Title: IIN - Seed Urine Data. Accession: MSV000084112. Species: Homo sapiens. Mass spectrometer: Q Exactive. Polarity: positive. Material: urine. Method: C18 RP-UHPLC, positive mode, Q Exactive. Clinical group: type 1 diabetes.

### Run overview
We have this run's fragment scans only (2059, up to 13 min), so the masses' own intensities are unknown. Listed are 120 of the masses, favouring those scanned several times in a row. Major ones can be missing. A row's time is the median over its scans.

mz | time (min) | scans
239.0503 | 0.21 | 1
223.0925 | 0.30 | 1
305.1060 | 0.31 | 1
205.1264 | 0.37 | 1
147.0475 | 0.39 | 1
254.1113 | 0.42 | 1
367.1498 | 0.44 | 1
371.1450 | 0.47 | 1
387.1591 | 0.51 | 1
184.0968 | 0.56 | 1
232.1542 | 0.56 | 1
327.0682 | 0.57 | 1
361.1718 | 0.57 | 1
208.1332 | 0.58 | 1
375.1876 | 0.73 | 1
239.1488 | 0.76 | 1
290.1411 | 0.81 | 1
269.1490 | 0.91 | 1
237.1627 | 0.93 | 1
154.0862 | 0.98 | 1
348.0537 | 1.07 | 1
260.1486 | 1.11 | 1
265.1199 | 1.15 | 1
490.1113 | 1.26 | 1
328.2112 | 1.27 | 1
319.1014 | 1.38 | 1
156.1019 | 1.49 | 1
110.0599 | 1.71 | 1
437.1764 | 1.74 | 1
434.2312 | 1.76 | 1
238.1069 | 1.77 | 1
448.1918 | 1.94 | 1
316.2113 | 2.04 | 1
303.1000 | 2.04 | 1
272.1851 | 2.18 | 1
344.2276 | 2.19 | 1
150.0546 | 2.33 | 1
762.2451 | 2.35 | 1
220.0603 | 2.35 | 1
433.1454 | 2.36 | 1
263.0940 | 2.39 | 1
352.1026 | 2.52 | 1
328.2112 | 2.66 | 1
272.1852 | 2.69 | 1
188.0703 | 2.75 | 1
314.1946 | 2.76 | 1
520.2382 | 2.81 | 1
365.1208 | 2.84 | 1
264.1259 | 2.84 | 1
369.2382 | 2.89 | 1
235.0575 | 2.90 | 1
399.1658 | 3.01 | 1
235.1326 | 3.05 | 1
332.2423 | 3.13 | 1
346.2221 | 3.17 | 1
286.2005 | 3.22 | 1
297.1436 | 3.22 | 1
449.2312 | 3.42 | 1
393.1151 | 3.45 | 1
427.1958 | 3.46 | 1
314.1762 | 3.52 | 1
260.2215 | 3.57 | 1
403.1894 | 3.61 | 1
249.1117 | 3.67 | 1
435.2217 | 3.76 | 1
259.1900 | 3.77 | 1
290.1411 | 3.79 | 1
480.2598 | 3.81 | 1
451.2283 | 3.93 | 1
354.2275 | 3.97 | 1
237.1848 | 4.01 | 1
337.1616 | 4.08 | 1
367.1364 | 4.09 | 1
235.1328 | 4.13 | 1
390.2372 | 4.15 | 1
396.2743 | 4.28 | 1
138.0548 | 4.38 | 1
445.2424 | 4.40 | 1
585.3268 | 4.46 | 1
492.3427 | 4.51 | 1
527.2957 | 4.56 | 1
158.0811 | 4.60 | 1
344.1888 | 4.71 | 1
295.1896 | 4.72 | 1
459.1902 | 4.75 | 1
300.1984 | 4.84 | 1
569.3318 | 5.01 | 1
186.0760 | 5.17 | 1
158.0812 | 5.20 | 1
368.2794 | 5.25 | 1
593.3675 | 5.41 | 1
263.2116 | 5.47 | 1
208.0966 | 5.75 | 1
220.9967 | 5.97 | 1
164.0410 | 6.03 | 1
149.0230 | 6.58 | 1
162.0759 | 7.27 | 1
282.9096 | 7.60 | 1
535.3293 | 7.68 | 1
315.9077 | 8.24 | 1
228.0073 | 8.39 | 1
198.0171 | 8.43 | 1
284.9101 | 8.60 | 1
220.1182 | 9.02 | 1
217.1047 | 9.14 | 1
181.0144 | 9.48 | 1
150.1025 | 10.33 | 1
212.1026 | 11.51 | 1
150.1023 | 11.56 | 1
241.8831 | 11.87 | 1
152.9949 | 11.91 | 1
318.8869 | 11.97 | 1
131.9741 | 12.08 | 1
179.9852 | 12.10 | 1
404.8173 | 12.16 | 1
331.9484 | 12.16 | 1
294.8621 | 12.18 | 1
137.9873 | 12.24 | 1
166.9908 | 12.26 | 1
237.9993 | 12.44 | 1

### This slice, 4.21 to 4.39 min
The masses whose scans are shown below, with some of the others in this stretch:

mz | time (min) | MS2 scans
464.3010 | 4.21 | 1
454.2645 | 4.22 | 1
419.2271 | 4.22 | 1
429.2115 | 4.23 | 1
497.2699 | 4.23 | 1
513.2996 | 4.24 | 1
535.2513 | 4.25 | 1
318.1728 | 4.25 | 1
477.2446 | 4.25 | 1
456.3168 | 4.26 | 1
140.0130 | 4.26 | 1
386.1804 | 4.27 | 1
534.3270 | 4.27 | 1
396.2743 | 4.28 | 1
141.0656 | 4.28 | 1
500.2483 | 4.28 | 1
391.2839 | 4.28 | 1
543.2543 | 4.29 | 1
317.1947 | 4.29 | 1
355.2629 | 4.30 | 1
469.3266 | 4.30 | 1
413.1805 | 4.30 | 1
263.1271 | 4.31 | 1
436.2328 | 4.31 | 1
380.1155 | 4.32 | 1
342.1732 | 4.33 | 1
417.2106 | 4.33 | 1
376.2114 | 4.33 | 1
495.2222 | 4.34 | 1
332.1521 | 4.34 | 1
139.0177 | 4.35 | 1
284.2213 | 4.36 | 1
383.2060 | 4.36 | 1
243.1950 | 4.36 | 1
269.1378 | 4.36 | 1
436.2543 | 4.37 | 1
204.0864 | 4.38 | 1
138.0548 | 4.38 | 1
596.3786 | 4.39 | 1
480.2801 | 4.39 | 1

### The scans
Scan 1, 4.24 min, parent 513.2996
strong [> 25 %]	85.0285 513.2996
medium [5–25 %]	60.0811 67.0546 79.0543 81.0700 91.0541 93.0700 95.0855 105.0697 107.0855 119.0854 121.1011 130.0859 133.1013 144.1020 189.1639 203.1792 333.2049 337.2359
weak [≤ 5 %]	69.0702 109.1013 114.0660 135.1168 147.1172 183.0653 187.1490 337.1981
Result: By mass alone: 144.1020 C7H14NO2+, 133.1013 C10H13+, 119.0854 C9H11+, 85.0285 C4H5O2+, 60.0811 C3H10N+. Commonly read as 85.0285 (the acylcarnitine marker), though other structures fit. Candidate ion formulas, none certain: C22H45N2O11+, score 0.16.

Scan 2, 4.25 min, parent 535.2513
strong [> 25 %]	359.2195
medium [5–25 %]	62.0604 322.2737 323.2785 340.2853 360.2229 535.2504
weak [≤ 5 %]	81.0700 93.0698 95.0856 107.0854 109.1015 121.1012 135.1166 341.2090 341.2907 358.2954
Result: Losses from the precursor: C6H8O6 to 359.2195. Ion C26H40NaO10+, likely [M+Na]+ of C26H40O10; structure open.

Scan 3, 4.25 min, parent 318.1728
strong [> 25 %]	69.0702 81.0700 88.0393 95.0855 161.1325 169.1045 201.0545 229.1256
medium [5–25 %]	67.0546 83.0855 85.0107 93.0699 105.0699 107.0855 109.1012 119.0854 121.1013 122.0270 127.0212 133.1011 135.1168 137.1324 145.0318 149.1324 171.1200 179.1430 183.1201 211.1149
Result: Ion C15H28NO4S+, likely [M+H]+ of C15H27NO4S; structure open. Class: Carboxylic acids and derivatives.
Structure candidates for C15H27NO4S [M+H]+, most likely first: 0.05 CCCCCCC=CCC(CC(=O)O)SCC(N)C(=O)O (in silico); 0.05 CCCCCCCC1CC(SCC(N)C(=O)O)CC(=O)O1 (in silico); 0.90 other

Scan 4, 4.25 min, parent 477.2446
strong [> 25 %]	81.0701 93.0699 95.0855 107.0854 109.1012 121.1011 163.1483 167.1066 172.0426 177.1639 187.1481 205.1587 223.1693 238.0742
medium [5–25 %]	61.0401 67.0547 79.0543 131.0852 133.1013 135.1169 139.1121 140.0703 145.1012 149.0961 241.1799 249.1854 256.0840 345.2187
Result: Ion C21H42KO9+, likely [M+K]+ of C21H42O9; structure open. Another ion of the same compound would help confirm this.

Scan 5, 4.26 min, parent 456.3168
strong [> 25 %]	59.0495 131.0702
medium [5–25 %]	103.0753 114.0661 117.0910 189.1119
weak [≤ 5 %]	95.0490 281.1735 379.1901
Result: Appears at about the same time as scan 4, and together they fit one molecule, C21H42O9, as [M+K]+ there and [M+NH4]+ here. The ion is then C21H46NO9+.
Structure candidates for C21H42O9 [M+NH4]+, most likely first: 0.15 CC(O)COC(C)COC(C)COC(C)COC(C)COC(C)COC(C)C(=O)O (in silico); 0.05 CC(O)COC(C)COC(C)COC(C)COC(C)COC(C)COCCC(=O)O; 0.80 other

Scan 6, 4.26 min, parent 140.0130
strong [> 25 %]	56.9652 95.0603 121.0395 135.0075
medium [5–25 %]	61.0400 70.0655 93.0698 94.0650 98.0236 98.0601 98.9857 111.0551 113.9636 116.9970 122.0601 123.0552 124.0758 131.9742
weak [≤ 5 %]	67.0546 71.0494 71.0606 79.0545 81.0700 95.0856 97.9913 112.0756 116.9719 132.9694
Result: No annotation.

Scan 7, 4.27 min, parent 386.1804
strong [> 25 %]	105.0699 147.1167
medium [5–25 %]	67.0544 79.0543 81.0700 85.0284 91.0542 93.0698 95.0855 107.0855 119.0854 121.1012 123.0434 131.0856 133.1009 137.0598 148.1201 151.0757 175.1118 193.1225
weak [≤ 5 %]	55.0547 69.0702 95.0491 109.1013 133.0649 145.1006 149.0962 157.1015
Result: Peaks explained: 147.1167 C11H15+, 119.0854 C9H11+, 107.0855 C8H11+, 105.0699 C8H9+, 91.0542 C7H7+, 85.0284 C4H5O2+. Ion C18H28NO8+, likely [M+NH4]+ of C18H24O8; structure open.

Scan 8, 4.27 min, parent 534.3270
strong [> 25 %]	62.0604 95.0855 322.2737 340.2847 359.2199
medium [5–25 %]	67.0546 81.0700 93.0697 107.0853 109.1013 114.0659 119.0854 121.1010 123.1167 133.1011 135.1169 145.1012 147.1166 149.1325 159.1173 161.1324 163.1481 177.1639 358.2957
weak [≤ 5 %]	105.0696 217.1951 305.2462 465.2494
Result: Losses from the precursor: C6H8O6 to 358.2957. Peaks explained: 322.2737 C20H36NO2+, 62.0604 C2H8NO+. Ion C26H48NO10+, likely [M+H]+ of C26H47NO10; structure open.

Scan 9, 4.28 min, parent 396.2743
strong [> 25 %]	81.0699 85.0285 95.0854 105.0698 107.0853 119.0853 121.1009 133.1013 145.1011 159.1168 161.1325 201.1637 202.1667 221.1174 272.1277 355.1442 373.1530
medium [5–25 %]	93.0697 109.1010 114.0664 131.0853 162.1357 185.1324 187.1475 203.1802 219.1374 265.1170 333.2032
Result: Assigned product ions: 201.1637 C15H21+, 161.1325 C12H17+, 159.1168 C12H15+, 121.1009 C9H13+, 119.0853 C9H11+, 95.0854 C7H11+. Ion C22H38NO5+, likely [M+NH4]+ of C22H34O5; structure open.
Structure candidates for C22H34O5 [M+NH4]+, most likely first: 0.14 Pleuromutilin, C=CC1(C)CC(OC(=O)CO)C2(C)C(C)CCC3(CCC(=O)C32)C(C)C1O; 0.86 other

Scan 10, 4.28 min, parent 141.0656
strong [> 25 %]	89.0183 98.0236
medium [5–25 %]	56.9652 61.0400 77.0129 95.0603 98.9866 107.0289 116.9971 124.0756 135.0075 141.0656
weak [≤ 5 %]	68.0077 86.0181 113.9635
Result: Losses from the precursor: CH2O2 to 95.0603. Assigned ions: 98.0236 C4H4NO2+, 95.0603 C5H7N2+. Ion C6H9N2O2+, likely [M+H]+ of C6H8N2O2; structure open.

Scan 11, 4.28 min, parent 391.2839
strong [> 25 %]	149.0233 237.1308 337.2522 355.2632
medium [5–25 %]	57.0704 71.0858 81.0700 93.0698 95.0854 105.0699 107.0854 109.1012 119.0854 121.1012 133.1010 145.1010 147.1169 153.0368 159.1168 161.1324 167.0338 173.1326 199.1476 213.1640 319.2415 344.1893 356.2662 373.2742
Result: Peaks explained: 355.2632 C24H35O2+, 337.2522 C24H33O+, 149.0233 C8H5O3+, 107.0854 C8H11+. Composition C24H39O4+; not identified further.
Structure candidates for C24H38O4 [M+H]+, most likely first: 0.12 3alpha,12alpha-Dihydroxy-5beta-chol-8-en-24-oic Acid, CC(CCC(=O)O)C1CCC2C3=C(CC(O)C21C)C1(C)CCC(O)CC1CC3; 0.10 3beta,7beta-Dihydroxychol-5-en-24-oic Acid, CC(CCC(=O)O)C1CCC2C3C(O)C=C4CC(O)CCC4(C)C3CCC12C; 0.04 3beta-Hydroxy-11-oxo-5beta-cholan-24-oic Acid, CC(CCC(=O)O)C1CCC2C3CCC4CC(O)CCC4(C)C3C(=O)CC12C; 0.03 CC(CCC(=O)O)C1CCC2C3C4OC4C4CC(O)CCC4(C)C3CCC12C; 0.71 other

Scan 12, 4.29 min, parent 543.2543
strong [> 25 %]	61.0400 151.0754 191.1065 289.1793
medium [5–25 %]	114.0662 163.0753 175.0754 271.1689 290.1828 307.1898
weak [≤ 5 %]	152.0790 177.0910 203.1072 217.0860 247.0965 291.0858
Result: By mass alone: 114.0662 C4H8N3O+. Candidate ion formulas, none certain: C25H39N2O11+, score 0.33.

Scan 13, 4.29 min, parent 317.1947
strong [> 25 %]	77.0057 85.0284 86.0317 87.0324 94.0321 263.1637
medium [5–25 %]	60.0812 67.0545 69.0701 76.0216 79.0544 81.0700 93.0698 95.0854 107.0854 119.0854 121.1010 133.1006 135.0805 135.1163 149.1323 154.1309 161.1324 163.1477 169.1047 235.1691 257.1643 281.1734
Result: Losses from the precursor: 2 H2O to 281.1734, 3 H2O to 263.1637. By mass alone: 95.0854 C7H11+, 93.0698 C7H9+, 85.0284 C4H5O2+, 81.0700 C6H9+, 69.0701 C5H9+. Commonly read as 85.0284 (the acylcarnitine marker), though other structures fit.

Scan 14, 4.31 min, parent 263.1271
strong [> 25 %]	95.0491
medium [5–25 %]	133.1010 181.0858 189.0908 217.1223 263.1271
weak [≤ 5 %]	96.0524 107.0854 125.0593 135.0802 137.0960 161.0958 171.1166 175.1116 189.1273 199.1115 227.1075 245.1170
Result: Fragments: 217.1223 C14H17O2+, 181.0858 C10H13O3+, 133.1010 C10H13+, 95.0491 C6H7O+. Composition C15H19O4+; not identified further.

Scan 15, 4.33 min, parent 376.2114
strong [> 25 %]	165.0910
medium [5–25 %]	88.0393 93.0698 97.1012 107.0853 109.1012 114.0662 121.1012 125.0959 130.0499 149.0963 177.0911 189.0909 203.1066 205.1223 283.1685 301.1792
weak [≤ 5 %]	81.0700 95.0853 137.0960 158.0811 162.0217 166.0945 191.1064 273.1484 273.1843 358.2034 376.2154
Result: Composition C21H30NO5+; not identified further.

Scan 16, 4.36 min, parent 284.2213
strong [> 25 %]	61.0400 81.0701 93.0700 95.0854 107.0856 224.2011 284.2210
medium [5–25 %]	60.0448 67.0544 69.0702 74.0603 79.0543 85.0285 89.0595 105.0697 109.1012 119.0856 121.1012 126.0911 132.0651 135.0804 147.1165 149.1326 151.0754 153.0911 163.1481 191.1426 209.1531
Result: Composition C16H30NO3+; not identified further. Another ion of the same compound would help confirm this.

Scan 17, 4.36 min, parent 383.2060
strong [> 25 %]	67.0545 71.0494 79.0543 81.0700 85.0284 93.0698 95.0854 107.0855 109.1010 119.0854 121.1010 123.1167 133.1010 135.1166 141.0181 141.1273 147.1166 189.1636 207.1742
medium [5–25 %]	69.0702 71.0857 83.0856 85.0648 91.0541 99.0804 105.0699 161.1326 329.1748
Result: Ion formula probably C20H31O7+.

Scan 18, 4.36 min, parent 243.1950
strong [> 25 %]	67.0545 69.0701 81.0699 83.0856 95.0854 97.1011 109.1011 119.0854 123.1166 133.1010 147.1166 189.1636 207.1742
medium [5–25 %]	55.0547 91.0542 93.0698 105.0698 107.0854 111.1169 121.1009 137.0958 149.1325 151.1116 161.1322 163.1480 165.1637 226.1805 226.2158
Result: Level 3: related to the [M+H]+ ion of 12-Hydroxy lauric acid, O=C(O)CCCCCCCCCCCO, with +C2H2 (+26.0157 Da). (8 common, 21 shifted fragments) Likely C14H26O3, observed as [M+H]+. Probably C2H2 more (two carbons and a double bond); the site is not known. The scaffold is a hypothesis.

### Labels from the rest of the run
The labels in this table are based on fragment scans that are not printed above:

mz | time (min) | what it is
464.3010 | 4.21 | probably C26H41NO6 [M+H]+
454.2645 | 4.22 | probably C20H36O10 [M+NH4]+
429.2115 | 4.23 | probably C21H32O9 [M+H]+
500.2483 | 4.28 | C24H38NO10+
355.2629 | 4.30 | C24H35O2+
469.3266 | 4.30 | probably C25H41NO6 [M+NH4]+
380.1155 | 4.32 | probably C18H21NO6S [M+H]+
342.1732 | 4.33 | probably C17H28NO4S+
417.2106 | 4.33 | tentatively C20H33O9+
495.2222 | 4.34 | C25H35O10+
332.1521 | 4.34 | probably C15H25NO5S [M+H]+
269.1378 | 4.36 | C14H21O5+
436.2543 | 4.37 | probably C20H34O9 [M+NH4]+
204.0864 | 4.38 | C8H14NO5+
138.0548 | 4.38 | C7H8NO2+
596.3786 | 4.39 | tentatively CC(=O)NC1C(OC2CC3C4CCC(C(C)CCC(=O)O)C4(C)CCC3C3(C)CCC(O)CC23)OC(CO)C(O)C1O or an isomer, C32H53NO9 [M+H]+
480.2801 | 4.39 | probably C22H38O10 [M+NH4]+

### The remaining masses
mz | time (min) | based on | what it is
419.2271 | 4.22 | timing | probably [M+H-H2O]+ of the molecule that gives 454.2645 (C20H36O10)
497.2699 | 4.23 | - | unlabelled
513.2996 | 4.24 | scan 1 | unlabelled
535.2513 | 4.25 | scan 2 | probably C26H40O10 [M+Na]+
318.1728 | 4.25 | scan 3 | probably C15H27NO4S [M+H]+
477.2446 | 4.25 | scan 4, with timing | probably [M+K]+ of the molecule that gives 456.3168 (C21H42O9)
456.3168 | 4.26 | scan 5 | probably C21H42O9 [M+NH4]+
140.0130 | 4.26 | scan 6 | unlabelled
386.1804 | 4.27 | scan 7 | probably C18H24O8 [M+NH4]+
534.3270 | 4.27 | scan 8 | probably C26H47NO10 [M+H]+
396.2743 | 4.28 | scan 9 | probably C22H34O5 [M+NH4]+
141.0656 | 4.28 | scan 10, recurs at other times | probably C6H8N2O2 [M+H]+ (perhaps background, or a peak's tail)
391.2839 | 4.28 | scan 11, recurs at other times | C24H39O4+ (perhaps background, or a peak's tail)
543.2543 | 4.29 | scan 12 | unlabelled
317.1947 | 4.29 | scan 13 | unlabelled
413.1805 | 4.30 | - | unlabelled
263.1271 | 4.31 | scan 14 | C15H19O4+
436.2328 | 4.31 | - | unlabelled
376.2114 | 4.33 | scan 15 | C21H30NO5+
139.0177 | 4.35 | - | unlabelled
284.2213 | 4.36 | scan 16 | probably C16H30NO3+
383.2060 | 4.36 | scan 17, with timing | probably [M+H-2H2O]+ of the molecule that gives 436.2543 (C20H34O9)
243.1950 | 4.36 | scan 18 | probably C14H26O3 [M+H]+

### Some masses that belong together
- At 4.22 min, 2 masses probably come from one molecule, C20H36O10: 454.2645 [M+NH4]+ and 419.2271 [M+H-H2O]+.
- At 4.26 min, 2 masses probably come from one molecule, C21H42O9: 456.3168 [M+NH4]+ and 477.2446 [M+K]+.
- At 4.37 min, 2 masses probably come from one molecule, C20H34O9: 436.2543 [M+NH4]+ and 383.2060 [M+H-2H2O]+.